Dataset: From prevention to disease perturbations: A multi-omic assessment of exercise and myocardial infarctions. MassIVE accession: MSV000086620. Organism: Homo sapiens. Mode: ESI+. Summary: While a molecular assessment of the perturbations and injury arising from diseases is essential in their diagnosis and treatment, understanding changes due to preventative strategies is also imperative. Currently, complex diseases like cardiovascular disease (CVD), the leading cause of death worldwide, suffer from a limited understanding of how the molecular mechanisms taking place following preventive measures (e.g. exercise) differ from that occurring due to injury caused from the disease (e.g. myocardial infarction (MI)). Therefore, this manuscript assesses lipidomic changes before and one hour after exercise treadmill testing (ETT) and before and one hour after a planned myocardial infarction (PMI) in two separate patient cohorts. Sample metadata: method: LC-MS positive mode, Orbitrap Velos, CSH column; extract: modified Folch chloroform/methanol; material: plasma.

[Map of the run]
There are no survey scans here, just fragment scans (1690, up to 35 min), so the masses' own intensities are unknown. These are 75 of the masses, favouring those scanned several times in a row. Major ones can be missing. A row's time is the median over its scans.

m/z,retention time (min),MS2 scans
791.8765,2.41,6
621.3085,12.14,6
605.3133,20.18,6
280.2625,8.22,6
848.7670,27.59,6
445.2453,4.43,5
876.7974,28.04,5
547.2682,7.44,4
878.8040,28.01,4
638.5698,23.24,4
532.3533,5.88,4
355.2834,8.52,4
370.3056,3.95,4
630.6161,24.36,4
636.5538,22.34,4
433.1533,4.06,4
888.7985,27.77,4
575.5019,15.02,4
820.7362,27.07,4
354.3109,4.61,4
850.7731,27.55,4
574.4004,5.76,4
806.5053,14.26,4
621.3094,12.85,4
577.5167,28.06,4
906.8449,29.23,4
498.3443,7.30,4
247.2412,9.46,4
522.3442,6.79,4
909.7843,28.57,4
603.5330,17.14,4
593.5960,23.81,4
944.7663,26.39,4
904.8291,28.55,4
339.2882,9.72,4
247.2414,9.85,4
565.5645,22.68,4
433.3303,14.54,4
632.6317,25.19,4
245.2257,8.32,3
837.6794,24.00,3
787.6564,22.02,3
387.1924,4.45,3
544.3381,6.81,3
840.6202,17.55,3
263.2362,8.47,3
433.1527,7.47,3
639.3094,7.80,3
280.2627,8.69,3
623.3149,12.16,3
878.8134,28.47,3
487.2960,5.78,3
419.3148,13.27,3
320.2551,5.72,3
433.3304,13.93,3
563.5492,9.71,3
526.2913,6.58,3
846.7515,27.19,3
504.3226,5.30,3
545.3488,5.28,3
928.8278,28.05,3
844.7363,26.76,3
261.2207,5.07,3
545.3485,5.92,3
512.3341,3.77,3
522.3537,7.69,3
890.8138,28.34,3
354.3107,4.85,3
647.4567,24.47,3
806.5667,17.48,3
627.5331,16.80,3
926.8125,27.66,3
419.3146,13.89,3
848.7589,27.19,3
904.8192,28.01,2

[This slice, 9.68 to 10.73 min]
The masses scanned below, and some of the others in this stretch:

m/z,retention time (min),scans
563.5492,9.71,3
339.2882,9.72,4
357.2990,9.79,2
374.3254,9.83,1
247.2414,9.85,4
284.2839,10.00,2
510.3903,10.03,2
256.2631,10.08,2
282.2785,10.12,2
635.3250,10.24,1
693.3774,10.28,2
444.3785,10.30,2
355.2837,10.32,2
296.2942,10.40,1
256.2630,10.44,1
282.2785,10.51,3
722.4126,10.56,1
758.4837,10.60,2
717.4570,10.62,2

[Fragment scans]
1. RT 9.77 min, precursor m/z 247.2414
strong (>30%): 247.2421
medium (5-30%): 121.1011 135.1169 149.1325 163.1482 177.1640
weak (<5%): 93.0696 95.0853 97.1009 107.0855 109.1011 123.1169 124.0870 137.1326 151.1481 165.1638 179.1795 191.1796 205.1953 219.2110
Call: The ion is C18H31+. Confidence 1.00.

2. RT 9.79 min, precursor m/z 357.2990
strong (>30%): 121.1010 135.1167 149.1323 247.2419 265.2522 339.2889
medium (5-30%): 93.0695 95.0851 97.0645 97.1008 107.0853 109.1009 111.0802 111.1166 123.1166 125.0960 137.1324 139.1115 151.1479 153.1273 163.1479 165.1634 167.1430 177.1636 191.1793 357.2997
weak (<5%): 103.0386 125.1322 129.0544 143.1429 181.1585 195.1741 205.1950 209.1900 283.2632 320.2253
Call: MG 18:1, C21H40O4, [M+H]+ (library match). (monoacylglycerol)

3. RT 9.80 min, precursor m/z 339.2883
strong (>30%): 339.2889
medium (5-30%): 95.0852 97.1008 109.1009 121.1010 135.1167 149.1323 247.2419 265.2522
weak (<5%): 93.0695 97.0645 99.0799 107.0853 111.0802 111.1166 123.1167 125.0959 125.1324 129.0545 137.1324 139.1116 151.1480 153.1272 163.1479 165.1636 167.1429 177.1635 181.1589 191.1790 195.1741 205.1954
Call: Appears at about the same time as scan 2, and together they fit one molecule, C21H40O4, as [M+H]+ there and [M+H-H2O]+ here. So this ion is probably C21H39O3+.

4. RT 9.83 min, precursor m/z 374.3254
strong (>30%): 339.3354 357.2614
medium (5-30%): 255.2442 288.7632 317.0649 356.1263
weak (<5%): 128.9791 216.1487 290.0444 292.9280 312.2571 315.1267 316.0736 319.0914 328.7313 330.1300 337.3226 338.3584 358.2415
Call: Tentative composition C21H44NO4+. This scan alone may not settle the call. Much of the strong signal is not assigned to this ion.

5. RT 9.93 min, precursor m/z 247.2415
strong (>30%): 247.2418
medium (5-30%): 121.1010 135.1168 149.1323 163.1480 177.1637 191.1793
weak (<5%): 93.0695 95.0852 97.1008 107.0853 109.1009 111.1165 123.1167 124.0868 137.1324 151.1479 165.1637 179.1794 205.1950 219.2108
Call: The ion is C18H31+. Confidence 1.00.

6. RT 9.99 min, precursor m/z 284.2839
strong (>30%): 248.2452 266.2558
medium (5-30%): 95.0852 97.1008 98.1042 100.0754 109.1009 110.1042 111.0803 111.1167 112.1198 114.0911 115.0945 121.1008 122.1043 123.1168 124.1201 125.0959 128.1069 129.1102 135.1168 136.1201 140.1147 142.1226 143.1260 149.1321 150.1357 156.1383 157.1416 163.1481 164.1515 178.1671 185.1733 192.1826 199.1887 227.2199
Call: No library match. No formula scored well.

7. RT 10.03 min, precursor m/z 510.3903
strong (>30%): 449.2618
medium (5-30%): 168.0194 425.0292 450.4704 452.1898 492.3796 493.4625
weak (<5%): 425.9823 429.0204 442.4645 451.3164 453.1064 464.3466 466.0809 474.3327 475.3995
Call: Tentative composition C26H57NO6P+. Much of the strong signal is not assigned to this ion.

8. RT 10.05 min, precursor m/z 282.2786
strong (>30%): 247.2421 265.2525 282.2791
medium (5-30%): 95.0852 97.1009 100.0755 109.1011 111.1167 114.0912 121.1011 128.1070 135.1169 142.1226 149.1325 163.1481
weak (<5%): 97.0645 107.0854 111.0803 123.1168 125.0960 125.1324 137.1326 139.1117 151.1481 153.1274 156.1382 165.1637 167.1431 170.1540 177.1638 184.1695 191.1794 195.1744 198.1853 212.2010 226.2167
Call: Lipid FA 18:1 amide (C18H35NO, [M+H]+), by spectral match. The chain is known only by its carbons and double bonds.

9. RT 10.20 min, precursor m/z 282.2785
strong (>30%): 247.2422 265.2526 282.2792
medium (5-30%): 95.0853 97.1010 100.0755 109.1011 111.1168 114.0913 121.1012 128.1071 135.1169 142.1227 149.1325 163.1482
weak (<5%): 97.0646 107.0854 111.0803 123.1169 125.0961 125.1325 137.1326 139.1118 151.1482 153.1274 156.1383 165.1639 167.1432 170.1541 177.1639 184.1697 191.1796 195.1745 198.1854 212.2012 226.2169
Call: FA 18:1 amide, C18H35NO, [M+H]+ (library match). Double-bond position and branching are not determined. Compound class: fatty acid amide.

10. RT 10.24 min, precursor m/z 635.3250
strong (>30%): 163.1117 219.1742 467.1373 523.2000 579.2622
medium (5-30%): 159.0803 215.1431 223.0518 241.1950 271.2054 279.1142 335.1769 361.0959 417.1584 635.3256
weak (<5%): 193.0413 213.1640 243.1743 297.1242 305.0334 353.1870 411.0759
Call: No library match. Formula candidates: C34H53O7P2+ 0.15. Losses from the precursor: C4H8 to 579.2622. Low-mass fragments fit 163.1117 C11H15O+.

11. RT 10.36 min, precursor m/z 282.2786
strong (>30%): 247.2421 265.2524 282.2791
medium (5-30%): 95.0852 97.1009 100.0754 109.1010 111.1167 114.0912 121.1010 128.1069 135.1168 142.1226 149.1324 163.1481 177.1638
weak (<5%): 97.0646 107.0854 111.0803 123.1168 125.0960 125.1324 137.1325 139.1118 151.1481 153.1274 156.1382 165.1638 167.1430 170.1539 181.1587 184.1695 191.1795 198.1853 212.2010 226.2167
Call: C18H35NO, seen as [M+H]+: FA 18:1 amide. Double-bond position and branching are not determined.

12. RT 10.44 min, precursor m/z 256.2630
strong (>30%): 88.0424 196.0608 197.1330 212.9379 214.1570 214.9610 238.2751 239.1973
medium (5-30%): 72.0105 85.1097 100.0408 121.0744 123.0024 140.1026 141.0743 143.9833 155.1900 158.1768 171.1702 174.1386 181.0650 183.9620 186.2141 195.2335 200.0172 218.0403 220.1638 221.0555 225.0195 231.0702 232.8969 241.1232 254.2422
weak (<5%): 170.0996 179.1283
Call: Tentative composition C16H34NO+.

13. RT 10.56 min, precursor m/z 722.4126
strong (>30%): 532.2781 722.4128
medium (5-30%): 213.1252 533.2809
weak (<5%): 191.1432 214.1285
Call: Tentatively Antioxidant TH-1790, Cc1cc(C(C)(C)C)c(O)c(C)c1Cn1c(=O)n(Cc2c(C)cc(C(C)(C)C)c(O)c2C)c(=O)n(Cc2c(C)cc(C(C)(C)C)c(O)c2C)c1=O (C42H57N3O6, [M+Na]+). Confidence 0.57. Likely class: Benzene and substituted derivatives.
Structure candidates for C42H57N3O6 [M+Na]+, most likely first: Antioxidant TH-1790, Cc1cc(C(C)(C)C)c(O)c(C)c1Cn1c(=O)n(Cc2c(C)cc(C(C)(C)C)c(O)c2C)c(=O)n(Cc2c(C)cc(C(C)(C)C)c(O)c2C)c1=O (0.57); CCc1cc(Cn2c(=O)n(Cc3cc(CC)c(O)c(C(C)(C)C)c3)c(=O)n(Cc3cc(CC)c(O)c(C(C)(C)C)c3)c2=O)cc(C(C)(C)C)c1O (0.04); CC(C)c1cc(Cn2c(=O)n(Cc3cc(C(C)C)c(O)c(C(C)C)c3)c(=O)n(Cc3cc(C(C)C)c(O)c(C(C)C)c3)c2=O)cc(C(C)C)c1O (0.04); something else (0.35)

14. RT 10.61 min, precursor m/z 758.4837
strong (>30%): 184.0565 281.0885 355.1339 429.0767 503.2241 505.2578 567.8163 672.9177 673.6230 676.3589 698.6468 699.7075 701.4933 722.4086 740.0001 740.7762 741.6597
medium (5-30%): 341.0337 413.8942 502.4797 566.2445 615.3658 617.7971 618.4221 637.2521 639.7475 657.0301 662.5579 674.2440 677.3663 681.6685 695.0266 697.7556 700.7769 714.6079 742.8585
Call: Tentative composition C44H64N5O6+. This ion alone may not settle the call. Much of the strong signal is not assigned to this ion.

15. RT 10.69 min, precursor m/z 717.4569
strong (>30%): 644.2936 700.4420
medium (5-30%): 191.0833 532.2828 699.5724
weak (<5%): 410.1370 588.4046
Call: Elutes with scan 13, and the two masses fit one molecule, C42H57N3O6, as [M+Na]+ there and [M+NH4]+ here. The ion is then C42H61N4O6+.

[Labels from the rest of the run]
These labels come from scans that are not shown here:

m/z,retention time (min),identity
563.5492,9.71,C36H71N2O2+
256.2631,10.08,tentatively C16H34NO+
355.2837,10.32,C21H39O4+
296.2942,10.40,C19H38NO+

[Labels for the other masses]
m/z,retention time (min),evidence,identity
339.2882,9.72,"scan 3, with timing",probably [M+H-H2O]+ of the molecule that gives 357.2990 (putatively MG 18:1)
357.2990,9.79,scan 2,"putatively MG 18:1, C21H40O4 [M+H]+"
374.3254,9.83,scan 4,tentatively C21H44NO4+ (the spectrum may be mixed)
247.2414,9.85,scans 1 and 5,C18H31+
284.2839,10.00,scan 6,not assigned
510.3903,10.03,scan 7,tentatively C26H57NO6P+ (the spectrum may be mixed)
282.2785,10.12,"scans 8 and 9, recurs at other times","putatively FA 18:1 amide, C18H35NO [M+H]+, usually a lab contaminant (perhaps background, or a peak's tail)"
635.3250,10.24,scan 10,not assigned
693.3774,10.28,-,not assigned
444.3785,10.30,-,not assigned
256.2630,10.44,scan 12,tentatively C16H34NO+
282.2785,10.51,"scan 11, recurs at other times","putatively FA 18:1 amide, C18H35NO [M+H]+, usually a lab contaminant (perhaps background, or a peak's tail)"
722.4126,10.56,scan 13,"tentatively Antioxidant TH-1790, C42H57N3O6 [M+Na]+, usually a lab contaminant"
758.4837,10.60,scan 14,tentatively C44H64N5O6+ (the spectrum may be mixed)
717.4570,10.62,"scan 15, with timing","probably [M+NH4]+ of the molecule that gives 722.4126 (tentatively Antioxidant TH-1790), usually a lab contaminant"

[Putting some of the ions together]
- At 9.79 min, 2 masses probably come from one molecule, putatively MG 18:1 (C21H40O4): 357.2990 [M+H]+ and 339.2882 [M+H-H2O]+.
- At 10.56 min, 2 masses probably come from one molecule, tentatively Antioxidant TH-1790 (C42H57N3O6), usually a lab contaminant: 722.4126 [M+Na]+ and 717.4570 [M+NH4]+.